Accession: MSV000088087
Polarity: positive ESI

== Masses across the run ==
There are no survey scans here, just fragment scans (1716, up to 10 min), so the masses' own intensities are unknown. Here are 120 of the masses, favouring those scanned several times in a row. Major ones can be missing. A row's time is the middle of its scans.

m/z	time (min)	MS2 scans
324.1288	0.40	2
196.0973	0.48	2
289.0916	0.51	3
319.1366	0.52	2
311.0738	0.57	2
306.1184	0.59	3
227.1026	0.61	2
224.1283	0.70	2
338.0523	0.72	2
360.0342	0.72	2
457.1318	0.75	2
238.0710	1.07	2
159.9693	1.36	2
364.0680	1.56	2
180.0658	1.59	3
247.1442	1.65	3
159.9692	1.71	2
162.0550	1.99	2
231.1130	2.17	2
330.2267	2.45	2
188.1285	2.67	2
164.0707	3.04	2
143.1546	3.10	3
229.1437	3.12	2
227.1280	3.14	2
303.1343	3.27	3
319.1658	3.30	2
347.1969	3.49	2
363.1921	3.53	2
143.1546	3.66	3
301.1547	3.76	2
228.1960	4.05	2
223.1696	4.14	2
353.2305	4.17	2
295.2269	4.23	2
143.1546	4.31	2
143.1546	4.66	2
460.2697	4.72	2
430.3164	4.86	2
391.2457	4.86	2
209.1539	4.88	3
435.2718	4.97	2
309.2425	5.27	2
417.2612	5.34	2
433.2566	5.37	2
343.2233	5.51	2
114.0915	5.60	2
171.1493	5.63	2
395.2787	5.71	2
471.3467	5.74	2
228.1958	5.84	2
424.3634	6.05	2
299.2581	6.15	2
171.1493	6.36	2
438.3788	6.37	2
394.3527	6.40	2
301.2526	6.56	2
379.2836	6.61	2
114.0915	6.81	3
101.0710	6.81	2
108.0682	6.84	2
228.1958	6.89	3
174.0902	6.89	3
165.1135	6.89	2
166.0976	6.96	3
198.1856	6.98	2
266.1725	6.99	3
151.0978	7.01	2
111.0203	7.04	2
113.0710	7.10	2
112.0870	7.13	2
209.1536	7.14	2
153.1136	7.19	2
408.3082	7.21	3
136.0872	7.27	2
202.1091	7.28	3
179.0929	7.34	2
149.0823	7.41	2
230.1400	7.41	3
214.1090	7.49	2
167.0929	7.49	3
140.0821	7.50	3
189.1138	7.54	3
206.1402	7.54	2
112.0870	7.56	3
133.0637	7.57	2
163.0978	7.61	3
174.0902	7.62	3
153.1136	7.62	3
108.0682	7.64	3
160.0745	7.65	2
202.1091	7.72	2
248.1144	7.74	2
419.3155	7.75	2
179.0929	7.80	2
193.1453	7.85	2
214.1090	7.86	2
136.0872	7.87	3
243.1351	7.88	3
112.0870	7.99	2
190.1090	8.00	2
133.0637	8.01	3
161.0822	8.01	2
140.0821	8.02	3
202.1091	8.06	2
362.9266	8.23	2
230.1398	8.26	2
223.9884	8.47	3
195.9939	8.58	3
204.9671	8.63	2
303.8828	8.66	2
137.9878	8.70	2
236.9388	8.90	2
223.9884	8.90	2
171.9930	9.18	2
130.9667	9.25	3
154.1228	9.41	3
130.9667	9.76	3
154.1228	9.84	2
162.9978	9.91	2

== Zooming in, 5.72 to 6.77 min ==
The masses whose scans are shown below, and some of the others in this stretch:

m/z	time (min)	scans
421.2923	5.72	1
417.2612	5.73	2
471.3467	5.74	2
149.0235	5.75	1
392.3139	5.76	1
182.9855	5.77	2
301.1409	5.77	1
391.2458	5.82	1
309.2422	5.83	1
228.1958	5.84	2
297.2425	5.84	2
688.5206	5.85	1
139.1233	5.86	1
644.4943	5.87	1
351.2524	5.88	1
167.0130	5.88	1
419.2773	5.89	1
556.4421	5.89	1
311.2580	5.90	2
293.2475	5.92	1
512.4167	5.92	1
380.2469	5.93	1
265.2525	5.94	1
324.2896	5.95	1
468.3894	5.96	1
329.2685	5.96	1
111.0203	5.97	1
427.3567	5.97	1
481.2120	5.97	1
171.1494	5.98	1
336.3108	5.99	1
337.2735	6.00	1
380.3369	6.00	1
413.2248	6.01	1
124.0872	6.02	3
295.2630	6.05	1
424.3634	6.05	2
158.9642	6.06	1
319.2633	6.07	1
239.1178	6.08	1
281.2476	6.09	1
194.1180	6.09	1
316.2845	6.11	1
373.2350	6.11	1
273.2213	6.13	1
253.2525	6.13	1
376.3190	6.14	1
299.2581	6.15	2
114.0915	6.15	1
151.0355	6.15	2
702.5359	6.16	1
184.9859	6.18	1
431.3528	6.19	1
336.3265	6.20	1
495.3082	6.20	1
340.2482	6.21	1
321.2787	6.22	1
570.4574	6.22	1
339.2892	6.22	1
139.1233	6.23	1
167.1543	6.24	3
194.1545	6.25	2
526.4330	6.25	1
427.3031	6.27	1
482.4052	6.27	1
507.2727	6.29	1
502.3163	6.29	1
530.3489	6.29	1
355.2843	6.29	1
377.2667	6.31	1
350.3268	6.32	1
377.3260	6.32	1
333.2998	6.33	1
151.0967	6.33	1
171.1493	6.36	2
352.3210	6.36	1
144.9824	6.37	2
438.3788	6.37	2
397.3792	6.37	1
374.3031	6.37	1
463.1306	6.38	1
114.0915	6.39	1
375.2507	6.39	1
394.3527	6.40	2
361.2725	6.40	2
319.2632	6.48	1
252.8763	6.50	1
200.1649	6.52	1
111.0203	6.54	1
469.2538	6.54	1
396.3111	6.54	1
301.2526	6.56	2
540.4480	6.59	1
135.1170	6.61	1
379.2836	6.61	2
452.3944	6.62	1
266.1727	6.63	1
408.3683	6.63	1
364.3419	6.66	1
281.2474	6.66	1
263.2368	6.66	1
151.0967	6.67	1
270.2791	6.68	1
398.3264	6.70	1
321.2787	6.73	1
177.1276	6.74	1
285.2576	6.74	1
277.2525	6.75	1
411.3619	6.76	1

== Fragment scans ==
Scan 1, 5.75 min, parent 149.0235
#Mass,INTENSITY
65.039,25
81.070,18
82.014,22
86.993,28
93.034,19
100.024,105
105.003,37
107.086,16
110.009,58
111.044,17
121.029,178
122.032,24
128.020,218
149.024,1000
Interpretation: Composition C8H5O3+; not identified further.

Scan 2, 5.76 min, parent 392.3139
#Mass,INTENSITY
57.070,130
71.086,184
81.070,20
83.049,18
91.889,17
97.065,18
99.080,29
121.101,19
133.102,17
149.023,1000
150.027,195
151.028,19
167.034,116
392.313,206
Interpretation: Composition C22H43NNaO3+; not identified further. This ion alone may not settle the call.

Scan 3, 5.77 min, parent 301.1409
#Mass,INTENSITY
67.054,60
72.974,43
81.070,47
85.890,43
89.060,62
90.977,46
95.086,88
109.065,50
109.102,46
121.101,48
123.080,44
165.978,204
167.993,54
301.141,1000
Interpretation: Best ion formula, uncertain: C16H22NaO4+.

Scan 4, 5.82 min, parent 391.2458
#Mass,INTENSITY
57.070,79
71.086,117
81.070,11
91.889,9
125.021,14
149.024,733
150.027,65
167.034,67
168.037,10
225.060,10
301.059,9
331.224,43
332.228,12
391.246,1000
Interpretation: Best ion formula, uncertain: C21H36NaO5+. This ion alone may not settle the call. Confidence 0.73.
Annotated peaks:
  57.070 C4H9+
  71.086 C5H11+
  149.024 C8H5O3+
  167.034 C8H7O4+
  331.224 C19H32NaO3+ (loss of C2H4O2)
  391.246 C21H36NaO5+ precursor

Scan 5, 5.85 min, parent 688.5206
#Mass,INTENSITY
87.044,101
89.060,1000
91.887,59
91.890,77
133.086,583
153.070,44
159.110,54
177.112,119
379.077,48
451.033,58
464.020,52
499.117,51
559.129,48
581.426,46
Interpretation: C34H74NO12+; most likely C34H70O12 as [M+NH4]+. No structure assigned. Confidence 0.84.
Annotated peaks:
  87.044 C4H7O2+
  89.060 C4H9O2+
  133.086 C6H13O3+
  153.070 C12H9+
  177.112 C8H17O4+
Candidates for C34H70O12 [M+NH4]+, with the chance of each:
  CCCCCCCCCCCCOCCOCCOCCOCCOCCOCCOCCOCCOCCOCCOCCO (36%)
  CCCCCCCCCCC(C)OCCOCCOCCOCCOCCOCCOCCOCCOCCOCCOCCO (in silico) (4%)
  something else (60%)

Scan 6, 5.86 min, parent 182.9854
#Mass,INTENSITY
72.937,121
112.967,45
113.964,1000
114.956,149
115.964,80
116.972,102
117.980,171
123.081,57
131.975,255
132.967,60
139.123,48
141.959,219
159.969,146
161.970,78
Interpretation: Likely inorganic or metal-containing ion. Confidence 0.80.

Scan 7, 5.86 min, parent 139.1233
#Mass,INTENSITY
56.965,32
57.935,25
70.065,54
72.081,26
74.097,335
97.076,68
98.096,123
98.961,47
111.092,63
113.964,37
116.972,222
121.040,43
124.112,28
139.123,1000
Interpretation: Best ion formula, uncertain: C8H15N2+. A better scan would help confirm this. Confidence 0.72.
Annotated peaks:
  70.065 C4H8N+ (loss of C4H7N)
  72.081 C4H10N+ (loss of C4H5N)
  74.097 C4H12N+ (loss of C4H3N)
  97.076 C5H9N2+ (loss of C3H6)
  98.096 C6H12N+ (loss of C2H3N)
  111.092 C6H11N2+ (loss of C2H4)
  139.123 C8H15N2+ precursor

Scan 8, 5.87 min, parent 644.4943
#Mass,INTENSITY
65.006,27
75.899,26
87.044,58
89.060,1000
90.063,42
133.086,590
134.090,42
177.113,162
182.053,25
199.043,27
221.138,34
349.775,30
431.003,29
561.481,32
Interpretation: C32H70NO11+; most likely C32H66O11 as [M+NH4]+. No structure assigned. Confidence 0.87. Likely class: Organooxygen compounds.
Annotated peaks:
  87.044 C4H7O2+
  89.060 C4H9O2+
  133.086 C6H13O3+
  177.113 C8H17O4+
Candidates for C32H66O11 [M+NH4]+, with the chance of each:
  CCCCCCCCCCCCOCCOCCOCCOCCOCCOCCOCCOCCOCCOCCO (37%)
  CC(C)CC(C)CC(CC(C)C)OCCOCCOCCOCCOCCOCCOCCOCCOCCOCCO (6%)
  CCCCCCCCCCC(C)OCCOCCOCCOCCOCCOCCOCCOCCOCCOCCO (in silico) (4%)
  something else (53%)

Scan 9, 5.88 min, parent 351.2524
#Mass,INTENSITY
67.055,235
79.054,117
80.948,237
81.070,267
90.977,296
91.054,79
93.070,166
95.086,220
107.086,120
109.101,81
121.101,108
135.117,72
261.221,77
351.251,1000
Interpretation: By mass alone: 135.117 C10H15+, 121.101 C9H13+, 109.101 C8H13+, 107.086 C8H11+, 95.086 C7H11+, 93.070 C7H9+, 91.054 C7H7+, 81.070 C6H9+, 79.054 C6H7+, 67.055 C5H7+. Often a marker: 91.054 (benzyl or tropylium); isomers are possible. No formula scored well. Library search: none.

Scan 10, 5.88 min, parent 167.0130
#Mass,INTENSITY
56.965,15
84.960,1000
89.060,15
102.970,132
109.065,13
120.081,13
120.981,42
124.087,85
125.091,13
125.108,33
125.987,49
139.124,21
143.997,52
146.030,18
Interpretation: Probably not a sample metabolite as such: calcium adduct ion, CaC5H7N2O2+. Confidence 0.89.

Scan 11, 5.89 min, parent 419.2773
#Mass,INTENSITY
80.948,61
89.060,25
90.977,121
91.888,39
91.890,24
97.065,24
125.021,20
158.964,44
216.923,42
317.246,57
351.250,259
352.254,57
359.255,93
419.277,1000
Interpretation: C23H40NaO5+; most likely C23H40O5 as [M+Na]+. No structure assigned. This ion alone may not settle the call. Confidence 0.75.
Annotated peaks:
  97.065 C6H9O+
  125.021 C4H6NaO3+
  317.246 C19H34NaO2+
  351.250 C19H36NaO4+ (loss of C4H4O)
  359.255 C21H36NaO3+ (loss of C2H4O2)
  419.277 C23H40NaO5+ precursor

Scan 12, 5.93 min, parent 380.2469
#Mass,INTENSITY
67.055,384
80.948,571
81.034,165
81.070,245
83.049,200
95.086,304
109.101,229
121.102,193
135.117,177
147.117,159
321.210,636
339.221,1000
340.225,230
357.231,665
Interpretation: By mass alone: 147.117 C11H15+, 135.117 C10H15+, 121.102 C9H13+, 109.101 C8H13+, 95.086 C7H11+, 83.049 C5H7O+, 81.070 C6H9+, 81.034 C5H5O+, 67.055 C5H7+. No formula scored well. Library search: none.

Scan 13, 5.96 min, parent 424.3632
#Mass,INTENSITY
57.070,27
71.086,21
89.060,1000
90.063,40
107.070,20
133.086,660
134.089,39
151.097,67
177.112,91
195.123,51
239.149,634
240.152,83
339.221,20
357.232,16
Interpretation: [M+NH4]+ of C22H46O6; probably Laureth-5, CCCCCCCCCCCCOCCOCCOCCOCCOCCO or a near isomer. Confidence 0.78. Likely class: Organooxygen compounds.
Annotated peaks:
  151.097 C6H15O4+
  195.123 C8H19O5+
  239.149 C10H23O6+
Candidates for C22H46O6 [M+NH4]+, with the chance of each:
  Laureth-5, CCCCCCCCCCCCOCCOCCOCCOCCOCCO (49%)
  CCCCCCCCCCC(C)OCCOCCOCCOCCOCCO (17%)
  CCCCCCCCCC(CC)OCCOCCOCCOCCOCCO (9%)
  CCCCCCCC(CCCC)OCCOCCOCCOCCOCCO (4%)
  something else (21%)

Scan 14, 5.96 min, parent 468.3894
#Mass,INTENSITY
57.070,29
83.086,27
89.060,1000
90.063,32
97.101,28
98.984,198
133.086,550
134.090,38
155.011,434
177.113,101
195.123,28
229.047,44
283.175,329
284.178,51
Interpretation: C24H54NO7+; most likely C24H50O7 as [M+NH4]+. No structure assigned. Confidence 0.83. Likely class: Organooxygen compounds.
Annotated peaks:
  283.175 C12H27O7+
Candidates for C24H50O7 [M+NH4]+, with the chance of each:
  Hexaethylene glycol monododecyl ether, CCCCCCCCCCCCOCCOCCOCCOCCOCCOCCO (16%)
  CCCCCCCC(CCCC)OCCOCCOCCOCCOCCOCCO (6%)
  CCCCCCCCCCC(C)OCCOCCOCCOCCOCCOCCO (in silico) (5%)
  something else (73%)

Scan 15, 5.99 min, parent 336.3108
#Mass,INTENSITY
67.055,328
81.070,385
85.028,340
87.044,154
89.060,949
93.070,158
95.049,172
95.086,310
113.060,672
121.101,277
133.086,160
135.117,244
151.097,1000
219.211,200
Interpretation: Tentatively Triethylene Glycol Monododecyl Ether, CCCCCCCCCCCCOCCOCCOCCO or a related isomer (C18H38O4, [M+NH4]+). Confidence 0.56.
Annotated peaks:
  67.055 C5H7+
  81.070 C6H9+
  85.028 C4H5O2+
  87.044 C4H7O2+
  93.070 C7H9+
  95.049 C6H7O+
  95.086 C7H11+
  113.060 C6H9O2+
  121.101 C9H13+
  135.117 C10H15+
  151.097 C6H15O4+
  219.211 C16H27+
Candidates for C18H38O4 [M+NH4]+, with the chance of each:
  Triethylene Glycol Monododecyl Ether, CCCCCCCCCCCCOCCOCCOCCO (20%)
  something else (80%)

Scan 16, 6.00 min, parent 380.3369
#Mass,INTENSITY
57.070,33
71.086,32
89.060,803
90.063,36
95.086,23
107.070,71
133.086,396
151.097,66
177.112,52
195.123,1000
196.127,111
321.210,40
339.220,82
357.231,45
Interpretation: Tentatively 3,6,9,12-Tetraoxatetracosan-1-ol, CCCCCCCCCCCCOCCOCCOCCOCCO or a related isomer (C20H42O5, [M+NH4]+). Confidence 0.69.
Annotated peaks:
  107.070 C4H11O3+
  151.097 C6H15O4+
  195.123 C8H19O5+

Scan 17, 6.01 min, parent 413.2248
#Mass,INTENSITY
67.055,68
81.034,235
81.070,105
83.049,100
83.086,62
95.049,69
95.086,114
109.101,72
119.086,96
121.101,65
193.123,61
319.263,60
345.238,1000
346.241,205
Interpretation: By mass alone: 121.101 C9H13+, 119.086 C9H11+, 109.101 C8H13+, 95.086 C7H11+, 95.049 C6H7O+, 83.086 C6H11+, 83.049 C5H7O+, 81.070 C6H9+, 81.034 C5H5O+, 67.055 C5H7+. Candidate ion formulas, none certain: C24H33N2O2S+ 0.09. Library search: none.

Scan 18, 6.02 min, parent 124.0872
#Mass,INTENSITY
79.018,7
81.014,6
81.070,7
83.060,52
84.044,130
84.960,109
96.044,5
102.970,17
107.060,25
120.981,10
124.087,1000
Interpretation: Best ion formula, uncertain: C6H10N3+.

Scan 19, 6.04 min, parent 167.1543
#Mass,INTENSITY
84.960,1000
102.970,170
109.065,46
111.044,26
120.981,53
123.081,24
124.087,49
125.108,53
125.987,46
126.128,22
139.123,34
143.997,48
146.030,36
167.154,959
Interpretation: Best ion formula, uncertain: C10H19N2+. This spectrum alone may not be enough to confirm it. Much of the strong signal is not assigned to this ion.

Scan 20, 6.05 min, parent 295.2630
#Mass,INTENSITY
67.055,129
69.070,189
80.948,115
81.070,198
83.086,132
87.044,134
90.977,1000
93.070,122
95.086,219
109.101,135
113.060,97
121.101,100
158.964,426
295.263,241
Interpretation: Composition C19H35O2+; not identified further.

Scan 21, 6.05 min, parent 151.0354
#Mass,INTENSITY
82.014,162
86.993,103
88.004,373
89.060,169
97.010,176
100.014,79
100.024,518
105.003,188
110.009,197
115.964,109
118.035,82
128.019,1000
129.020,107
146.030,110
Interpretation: Probably not a sample metabolite as such: magnesium adduct ion, MgC5H7N2O2+. A better scan would help confirm this. Confidence 0.77.

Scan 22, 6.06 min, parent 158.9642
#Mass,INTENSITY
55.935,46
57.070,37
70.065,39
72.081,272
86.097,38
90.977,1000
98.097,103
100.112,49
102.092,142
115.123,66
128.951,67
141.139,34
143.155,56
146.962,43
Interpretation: No formula scored well. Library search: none.

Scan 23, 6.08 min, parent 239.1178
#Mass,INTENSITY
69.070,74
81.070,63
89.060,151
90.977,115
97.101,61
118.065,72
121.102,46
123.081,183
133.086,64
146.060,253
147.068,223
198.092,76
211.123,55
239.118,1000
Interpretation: Best ion formula, uncertain: C15H15N2O+. A better scan would help confirm this. Confidence 0.80.
Annotated peaks:
  69.070 C5H9+
  81.070 C6H9+
  118.065 C8H8N+
  123.081 C8H11O+
  146.060 C9H8NO+ (loss of C6H7N)
  147.068 C9H9NO+•
  198.092 C13H12NO+ (loss of C2H3N)
  211.123 C14H15N2+ (loss of CO)
  239.118 C15H15N2O+ precursor

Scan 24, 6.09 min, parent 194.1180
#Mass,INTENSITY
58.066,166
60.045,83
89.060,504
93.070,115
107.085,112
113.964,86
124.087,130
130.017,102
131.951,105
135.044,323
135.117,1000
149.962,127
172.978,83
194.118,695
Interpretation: Best ion formula, uncertain: C11H16NO2+. Confidence 0.80.
Annotated peaks:
  58.066 C3H8N+
  60.045 C2H6NO+
  93.070 C7H9+
  107.085 C8H11+ (loss of C3H5NO2)
  135.044 C8H7O2+ (loss of C3H9N)
  135.117 C10H15+ (loss of CHNO2)
  194.118 C11H16NO2+ precursor

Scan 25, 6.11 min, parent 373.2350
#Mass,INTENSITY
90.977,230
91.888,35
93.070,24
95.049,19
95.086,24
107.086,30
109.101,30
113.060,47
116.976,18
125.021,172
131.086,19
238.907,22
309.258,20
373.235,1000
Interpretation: Best ion formula, uncertain: C21H34NaO4+. Confidence 0.59.
Annotated peaks:
  93.070 C7H9+
  95.049 C6H7O+
  95.086 C7H11+
  107.086 C8H11+
  109.101 C8H13+
  113.060 C6H9O2+
  125.021 C4H6NaO3+
  131.086 C10H11+
  373.235 C21H34NaO4+ precursor
Candidates for C21H34O4 [M+Na]+, with the chance of each:
  Tetrahydrocorticosterone, CC12CC(O)C3C(CCC4CC(O)CCC43C)C1CCC2C(=O)CO (22%)
  Pregnanetriolone, CC(O)C1(O)CCC2C3CCC4CC(O)CCC4(C)C3C(=O)CC21C (5%)
  CC12CCC(O)CC1CCC1C2CCC23COC(O)(CO)C2CCC13 (4%)
  something else (69%)

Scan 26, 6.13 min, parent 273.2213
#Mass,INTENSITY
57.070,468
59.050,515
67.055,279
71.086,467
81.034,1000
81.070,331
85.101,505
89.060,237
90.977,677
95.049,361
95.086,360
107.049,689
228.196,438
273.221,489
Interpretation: By mass alone: 107.049 C7H7O+, 95.086 C7H11+, 95.049 C6H7O+, 85.101 C6H13+, 81.070 C6H9+, 81.034 C5H5O+, 71.086 C5H11+, 67.055 C5H7+, 59.050 C3H7O+, 57.070 C4H9+. No formula scored well. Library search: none.

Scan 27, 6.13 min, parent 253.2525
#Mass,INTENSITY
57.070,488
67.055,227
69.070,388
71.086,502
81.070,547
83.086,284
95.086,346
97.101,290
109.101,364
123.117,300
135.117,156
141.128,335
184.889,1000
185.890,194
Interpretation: Best ion formula, uncertain: C17H33O+. Confidence 0.79.
Annotated peaks:
  57.070 C4H9+
  67.055 C5H7+
  69.070 C5H9+
  71.086 C5H11+
  81.070 C6H9+
  83.086 C6H11+
  95.086 C7H11+
  97.101 C7H13+
  109.101 C8H13+
  123.117 C9H15+
  135.117 C10H15+
  141.128 C9H17O+

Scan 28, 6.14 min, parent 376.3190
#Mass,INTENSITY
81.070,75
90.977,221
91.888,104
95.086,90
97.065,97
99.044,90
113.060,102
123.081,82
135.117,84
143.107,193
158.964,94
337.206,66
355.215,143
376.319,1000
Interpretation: By mass alone: 143.107 C8H15O2+, 135.117 C10H15+, 123.081 C8H11O+, 113.060 C6H9O2+, 99.044 C5H7O2+, 97.065 C6H9O+, 95.086 C7H11+, 81.070 C6H9+. No formula scored well. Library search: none.

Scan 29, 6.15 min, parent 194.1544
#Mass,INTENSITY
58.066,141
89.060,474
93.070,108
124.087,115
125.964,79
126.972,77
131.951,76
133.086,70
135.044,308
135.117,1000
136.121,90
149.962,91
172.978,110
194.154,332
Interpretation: Best ion formula, uncertain: C12H20NO+. This spectrum alone may not be enough to confirm it. Confidence 0.73.
Annotated peaks:
  58.066 C3H8N+
  93.070 C7H9+
  135.117 C10H15+ (loss of C2H5NO)
  194.154 C12H20NO+ precursor

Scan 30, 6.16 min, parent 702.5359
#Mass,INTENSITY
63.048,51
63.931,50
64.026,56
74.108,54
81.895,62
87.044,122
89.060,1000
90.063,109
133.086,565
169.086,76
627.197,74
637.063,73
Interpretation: Tentatively CCCCCCCCCCCCCOCCOCCOCCOCCOCCOCCOCCOCCOCCOCCOCCO or a related isomer (C35H72O12, [M+NH4]+). Confidence 0.56. Likely class: Organooxygen compounds.
Annotated peaks:
  87.044 C4H7O2+
  89.060 C4H9O2+
  133.086 C6H13O3+
  169.086 C9H13O3+

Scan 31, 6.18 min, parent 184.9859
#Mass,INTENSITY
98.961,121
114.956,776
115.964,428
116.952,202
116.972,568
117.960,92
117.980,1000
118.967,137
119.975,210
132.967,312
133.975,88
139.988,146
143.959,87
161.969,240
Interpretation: Likely inorganic or metal-containing ion. Confidence 0.80.

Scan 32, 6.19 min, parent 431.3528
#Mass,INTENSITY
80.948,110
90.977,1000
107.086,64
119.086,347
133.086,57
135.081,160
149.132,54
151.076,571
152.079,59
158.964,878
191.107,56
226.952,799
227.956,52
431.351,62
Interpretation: Best ion formula, uncertain: C28H47O3+. Much of the strong signal is not assigned to this ion.

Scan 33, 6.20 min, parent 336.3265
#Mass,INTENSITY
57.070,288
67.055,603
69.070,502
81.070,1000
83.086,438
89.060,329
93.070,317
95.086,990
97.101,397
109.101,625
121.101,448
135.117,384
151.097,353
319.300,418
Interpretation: Composition C22H42NO+; not identified further. Confidence 0.97.
Annotated peaks:
  57.070 C4H9+
  67.055 C5H7+
  69.070 C5H9+
  81.070 C6H9+
  83.086 C6H11+
  93.070 C7H9+
  95.086 C7H11+
  97.101 C7H13+
  109.101 C8H13+
  121.101 C9H13+
  135.117 C10H15+
  319.300 C22H39O+ (loss of NH3)

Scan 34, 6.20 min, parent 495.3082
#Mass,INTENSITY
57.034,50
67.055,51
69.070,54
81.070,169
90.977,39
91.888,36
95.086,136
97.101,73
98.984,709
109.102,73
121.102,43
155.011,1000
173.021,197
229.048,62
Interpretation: C24H48O8P+; most likely C24H47O8P as [M+H]+. No structure assigned. Confidence 0.98.
Annotated peaks:
  57.034 C3H5O+
  67.055 C5H7+
  69.070 C5H9+
  81.070 C6H9+
  95.086 C7H11+
  97.101 C7H13+
  98.984 H4O4P+
  109.102 C8H13+
  121.102 C9H13+
  155.011 C3H8O5P+
  173.021 C3H10O6P+
  229.048 C6H14O7P+

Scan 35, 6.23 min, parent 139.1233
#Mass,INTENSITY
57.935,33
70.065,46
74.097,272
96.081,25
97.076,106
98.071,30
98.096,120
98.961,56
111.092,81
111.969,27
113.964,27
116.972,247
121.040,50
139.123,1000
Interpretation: Best ion formula, uncertain: C8H15N2+. A better scan would help confirm this. Confidence 0.71.
Annotated peaks:
  70.065 C4H8N+ (loss of C4H7N)
  74.097 C4H12N+ (loss of C4H3N)
  96.081 C6H10N+ (loss of C2H5N)
  97.076 C5H9N2+ (loss of C3H6)
  98.096 C6H12N+ (loss of C2H3N)
  111.092 C6H11N2+ (loss of C2H4)
  139.123 C8H15N2+ precursor

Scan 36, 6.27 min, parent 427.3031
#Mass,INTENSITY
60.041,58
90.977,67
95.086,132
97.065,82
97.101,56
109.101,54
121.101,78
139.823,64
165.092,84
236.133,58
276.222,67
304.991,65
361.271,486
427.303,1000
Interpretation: By mass alone: 165.092 C10H13O2+, 121.101 C9H13+, 109.101 C8H13+, 97.101 C7H13+, 97.065 C6H9O+, 95.086 C7H11+. Candidate ion formulas, none certain: C22H44NaO6+ 0.09. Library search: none.

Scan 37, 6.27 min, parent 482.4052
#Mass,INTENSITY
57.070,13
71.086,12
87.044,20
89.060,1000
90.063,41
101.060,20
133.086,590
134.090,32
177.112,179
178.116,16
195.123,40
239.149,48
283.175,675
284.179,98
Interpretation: C25H56NO7+; most likely C25H52O7 as [M+NH4]+. No structure assigned. Confidence 0.88. Likely class: Organooxygen compounds.
Annotated peaks:
  195.123 C8H19O5+
  239.149 C10H23O6+
  283.175 C12H27O7+
Candidates for C25H52O7 [M+NH4]+, with the chance of each:
  CCCCCCCCCCCCCOCCOCCOCCOCCOCCOCCO (27%)
  CCCCCCCCCCCC(C)OCCOCCOCCOCCOCCOCCO (in silico) (8%)
  something else (65%)

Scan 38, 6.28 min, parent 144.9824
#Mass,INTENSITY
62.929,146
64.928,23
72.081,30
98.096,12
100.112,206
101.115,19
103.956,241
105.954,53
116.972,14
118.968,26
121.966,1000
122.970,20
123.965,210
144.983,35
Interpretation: Likely inorganic or metal-containing ion. Confidence 0.80.

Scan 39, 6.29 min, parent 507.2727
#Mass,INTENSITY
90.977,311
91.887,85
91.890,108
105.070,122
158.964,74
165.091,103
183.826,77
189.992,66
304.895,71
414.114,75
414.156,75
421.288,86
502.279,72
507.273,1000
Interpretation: Composition C29H40NaO6+; not identified further. This ion alone may not settle the call.

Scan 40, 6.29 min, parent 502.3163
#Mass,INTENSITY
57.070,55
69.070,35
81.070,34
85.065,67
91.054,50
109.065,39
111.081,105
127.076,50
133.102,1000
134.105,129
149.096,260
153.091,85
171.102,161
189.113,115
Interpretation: [M+NH4]+ of C29H40O6; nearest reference CCCc1ccc(C2OC(C(O)CO)C3OC(c4ccc(CCC)cc4)OC(CCC)C3O2)cc1, or a close isomer.
Annotated peaks:
  85.065 C5H9O+
  91.054 C7H7+
  109.065 C7H9O+
  133.102 C10H13+
  149.096 C10H13O+
  153.091 C9H13O2+
  171.102 C9H15O3+
  189.113 C9H17O4+

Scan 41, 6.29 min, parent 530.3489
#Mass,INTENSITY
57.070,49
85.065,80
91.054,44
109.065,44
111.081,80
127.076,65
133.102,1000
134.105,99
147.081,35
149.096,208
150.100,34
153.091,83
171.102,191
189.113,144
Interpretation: C31H48NO6+; most likely C31H44O6 as [M+NH4]+. No structure assigned. Confidence 0.89. Likely class: Benzene and substituted derivatives.
Annotated peaks:
  57.070 C4H9+
  85.065 C5H9O+
  91.054 C7H7+
  109.065 C7H9O+
  111.081 C7H11O+
  127.076 C7H11O2+
  133.102 C10H13+
  149.096 C10H13O+
  153.091 C9H13O2+
  171.102 C9H15O3+
  189.113 C9H17O4+

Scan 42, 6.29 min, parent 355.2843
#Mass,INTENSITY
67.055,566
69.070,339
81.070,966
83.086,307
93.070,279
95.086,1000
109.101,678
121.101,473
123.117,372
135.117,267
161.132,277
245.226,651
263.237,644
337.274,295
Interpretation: C21H39O4+; most likely C21H38O4 as [M+H]+. No structure assigned. Confidence 0.97.
Annotated peaks:
  67.055 C5H7+
  69.070 C5H9+
  81.070 C6H9+
  83.086 C6H11+
  93.070 C7H9+
  95.086 C7H11+
  109.101 C8H13+
  121.101 C9H13+
  123.117 C9H15+
  135.117 C10H15+
  161.132 C12H17+
  245.226 C18H29+
  263.237 C18H31O+ (loss of C3H8O3)
  337.274 C21H37O3+ (loss of H2O)

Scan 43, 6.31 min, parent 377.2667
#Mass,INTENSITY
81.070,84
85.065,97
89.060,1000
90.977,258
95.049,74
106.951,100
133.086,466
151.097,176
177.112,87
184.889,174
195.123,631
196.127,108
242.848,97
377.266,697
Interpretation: Elutes with scan 42, and together they fit one molecule, C21H38O4, as [M+H]+ there and [M+Na]+ here. Likely the lipid MG 18:2 (C21H38O4, [M+Na]+). This ion alone may not settle the call. Confidence 0.78.
Annotated peaks:
  81.070 C6H9+
  85.065 C5H9O+
  95.049 C6H7O+
  151.097 C6H15O4+
  377.266 C21H38NaO4+ precursor

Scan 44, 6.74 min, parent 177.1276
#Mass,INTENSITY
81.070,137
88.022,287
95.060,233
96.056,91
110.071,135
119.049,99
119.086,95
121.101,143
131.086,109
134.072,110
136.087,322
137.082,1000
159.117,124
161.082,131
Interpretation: Best ion formula, uncertain: C12H17O+. Much of the strong signal is not assigned to this ion.

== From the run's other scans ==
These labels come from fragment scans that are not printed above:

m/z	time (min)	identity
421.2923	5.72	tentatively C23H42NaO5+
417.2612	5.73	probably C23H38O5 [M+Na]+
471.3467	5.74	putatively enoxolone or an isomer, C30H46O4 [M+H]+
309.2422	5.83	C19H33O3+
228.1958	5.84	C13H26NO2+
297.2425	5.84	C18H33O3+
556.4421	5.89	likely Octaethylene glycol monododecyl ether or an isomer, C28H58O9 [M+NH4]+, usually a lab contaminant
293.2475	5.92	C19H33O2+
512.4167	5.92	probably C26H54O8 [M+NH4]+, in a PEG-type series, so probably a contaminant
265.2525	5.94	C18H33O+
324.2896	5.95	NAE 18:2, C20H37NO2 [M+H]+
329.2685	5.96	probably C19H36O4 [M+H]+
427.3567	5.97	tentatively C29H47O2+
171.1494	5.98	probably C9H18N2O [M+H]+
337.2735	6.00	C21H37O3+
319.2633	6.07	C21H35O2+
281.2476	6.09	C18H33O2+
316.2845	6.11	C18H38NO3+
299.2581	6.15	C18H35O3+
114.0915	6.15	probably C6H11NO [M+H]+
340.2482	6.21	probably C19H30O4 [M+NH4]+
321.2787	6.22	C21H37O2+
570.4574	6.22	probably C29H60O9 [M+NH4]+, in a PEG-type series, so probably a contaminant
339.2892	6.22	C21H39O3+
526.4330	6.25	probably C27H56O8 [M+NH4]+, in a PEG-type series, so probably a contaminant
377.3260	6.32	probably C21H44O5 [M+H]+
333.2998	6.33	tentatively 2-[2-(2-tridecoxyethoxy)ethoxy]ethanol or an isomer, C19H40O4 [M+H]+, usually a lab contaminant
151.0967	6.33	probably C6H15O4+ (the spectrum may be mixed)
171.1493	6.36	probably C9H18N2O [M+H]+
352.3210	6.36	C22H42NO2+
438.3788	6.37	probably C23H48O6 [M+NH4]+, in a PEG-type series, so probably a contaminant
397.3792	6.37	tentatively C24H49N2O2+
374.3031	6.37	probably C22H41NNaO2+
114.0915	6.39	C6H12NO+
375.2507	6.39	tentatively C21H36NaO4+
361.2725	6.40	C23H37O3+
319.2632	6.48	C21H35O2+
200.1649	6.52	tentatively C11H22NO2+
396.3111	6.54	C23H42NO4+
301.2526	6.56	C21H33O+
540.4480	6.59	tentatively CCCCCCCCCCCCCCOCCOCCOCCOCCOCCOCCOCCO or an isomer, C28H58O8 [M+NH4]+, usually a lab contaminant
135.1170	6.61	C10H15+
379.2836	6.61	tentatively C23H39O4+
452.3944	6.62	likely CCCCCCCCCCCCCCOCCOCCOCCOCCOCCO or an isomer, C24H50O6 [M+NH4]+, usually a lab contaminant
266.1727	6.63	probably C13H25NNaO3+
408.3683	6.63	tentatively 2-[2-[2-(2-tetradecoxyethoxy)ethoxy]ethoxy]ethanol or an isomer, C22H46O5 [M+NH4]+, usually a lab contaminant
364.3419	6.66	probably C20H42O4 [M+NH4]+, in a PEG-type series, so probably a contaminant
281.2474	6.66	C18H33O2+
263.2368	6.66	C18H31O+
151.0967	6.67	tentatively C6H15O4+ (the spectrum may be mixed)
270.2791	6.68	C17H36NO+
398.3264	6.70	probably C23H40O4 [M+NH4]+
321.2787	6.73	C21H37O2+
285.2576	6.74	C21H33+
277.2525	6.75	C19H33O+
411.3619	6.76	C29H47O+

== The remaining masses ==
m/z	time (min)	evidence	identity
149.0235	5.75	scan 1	probably C8H5O3+
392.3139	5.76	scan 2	probably C22H43NNaO3+
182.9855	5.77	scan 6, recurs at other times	probably an inorganic or metal-containing ion (perhaps background, or a peak's tail)
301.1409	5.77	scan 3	tentatively C16H22NaO4+
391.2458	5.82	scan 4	tentatively C21H36NaO5+
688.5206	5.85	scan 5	probably C34H70O12 [M+NH4]+
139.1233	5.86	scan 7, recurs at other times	tentatively C8H15N2+ (perhaps background, or a peak's tail)
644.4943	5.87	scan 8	probably C32H66O11 [M+NH4]+
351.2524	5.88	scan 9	unlabelled
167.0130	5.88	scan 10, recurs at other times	probably a calcium adduct ion (perhaps background, or a peak's tail)
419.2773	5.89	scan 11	probably C23H40O5 [M+Na]+
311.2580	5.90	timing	probably [M+H-H2O]+ of the molecule that gives 329.2685 (C19H36O4)
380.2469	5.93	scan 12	unlabelled
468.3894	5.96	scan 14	probably C24H50O7 [M+NH4]+, in a PEG-type series, so probably a contaminant
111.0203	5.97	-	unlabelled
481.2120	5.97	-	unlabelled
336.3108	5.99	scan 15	tentatively Triethylene Glycol Monododecyl Ether or an isomer, C18H38O4 [M+NH4]+, usually a lab contaminant
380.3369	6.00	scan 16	tentatively 3,6,9,12-Tetraoxatetracosan-1-ol or an isomer, C20H42O5 [M+NH4]+, usually a lab contaminant
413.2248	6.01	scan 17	unlabelled
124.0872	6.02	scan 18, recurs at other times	tentatively C6H10N3+ (perhaps background, or a peak's tail)
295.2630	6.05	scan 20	probably C19H35O2+
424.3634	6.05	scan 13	likely Laureth-5 or an isomer, C22H46O6 [M+NH4]+, usually a lab contaminant
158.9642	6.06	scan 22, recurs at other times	unlabelled (perhaps background, or a peak's tail)
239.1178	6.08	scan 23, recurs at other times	tentatively C15H15N2O+ (perhaps background, or a peak's tail)
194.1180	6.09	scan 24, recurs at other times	tentatively C11H16NO2+ (perhaps background, or a peak's tail)
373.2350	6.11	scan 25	tentatively C21H34NaO4+
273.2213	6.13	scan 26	unlabelled
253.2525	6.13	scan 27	tentatively C17H33O+
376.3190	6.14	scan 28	unlabelled
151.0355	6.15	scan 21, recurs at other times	probably a magnesium adduct ion (perhaps background, or a peak's tail)
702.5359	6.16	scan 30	tentatively CCCCCCCCCCCCCOCCOCCOCCOCCOCCOCCOCCOCCOCCOCCOCCO or an isomer, C35H72O12 [M+NH4]+, usually a lab contaminant
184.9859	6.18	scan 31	probably an inorganic or metal-containing ion
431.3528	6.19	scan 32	tentatively C28H47O3+ (the spectrum may be mixed)
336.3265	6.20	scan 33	C22H42NO+
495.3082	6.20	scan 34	probably C24H47O8P [M+H]+
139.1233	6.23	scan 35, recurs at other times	tentatively C8H15N2+ (perhaps background, or a peak's tail)
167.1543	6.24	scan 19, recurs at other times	tentatively C10H19N2+ (the spectrum may be mixed) (perhaps background, or a peak's tail)
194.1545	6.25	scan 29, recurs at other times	tentatively C12H20NO+ (perhaps background, or a peak's tail)
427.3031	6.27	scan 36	unlabelled
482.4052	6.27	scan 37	probably C25H52O7 [M+NH4]+, in a PEG-type series, so probably a contaminant
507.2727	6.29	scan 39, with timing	probably [M+Na]+ of the molecule that gives 502.3163 (C29H40O6)
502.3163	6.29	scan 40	tentatively CCCc1ccc(C2OC(C(O)CO)C3OC(c4ccc(CCC)cc4)OC(CCC)C3O2)cc1 or an isomer, C29H40O6 [M+NH4]+
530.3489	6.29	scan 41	probably C31H44O6 [M+NH4]+
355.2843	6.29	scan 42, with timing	probably [M+H]+ of the molecule that gives 377.2667 (likely MG 18:2)
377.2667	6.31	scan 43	likely MG 18:2, C21H38O4 [M+Na]+
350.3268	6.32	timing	probably [M+NH4]+ of the molecule that gives 333.2998 (tentatively 2-[2-(2-tridecoxyethoxy)ethoxy]ethanol or an isomer), usually a lab contaminant
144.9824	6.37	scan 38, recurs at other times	probably an inorganic or metal-containing ion (perhaps background, or a peak's tail)
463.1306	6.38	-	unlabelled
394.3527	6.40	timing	probably [M+NH4]+ of the molecule that gives 377.3260 (C21H44O5)
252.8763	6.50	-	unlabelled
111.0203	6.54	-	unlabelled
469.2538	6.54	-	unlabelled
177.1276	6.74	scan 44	tentatively C12H17O+ (the spectrum may be mixed)

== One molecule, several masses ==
- At 5.96 min, 2 masses probably come from one molecule, C19H36O4: 329.2685 [M+H]+ and 311.2580 [M+H-H2O]+.
- At 6.29 min, 2 masses probably come from one molecule, tentatively CCCc1ccc(C2OC(C(O)CO)C3OC(c4ccc(CCC)cc4)OC(CCC)C3O2)cc1 or an isomer (C29H40O6): 502.3163 [M+NH4]+ and 507.2727 [M+Na]+.
- At 6.31 min, 2 masses probably come from one molecule, likely MG 18:2 (C21H38O4): 377.2667 [M+Na]+ and 355.2843 [M+H]+.
- At 6.32 min, 2 masses probably come from one molecule, C21H44O5: 377.3260 [M+H]+ and 394.3527 [M+NH4]+.
- At 6.33 min, 2 masses probably come from one molecule, tentatively 2-[2-(2-tridecoxyethoxy)ethoxy]ethanol or an isomer (C19H40O4), usually a lab contaminant: 333.2998 [M+H]+ and 350.3268 [M+NH4]+.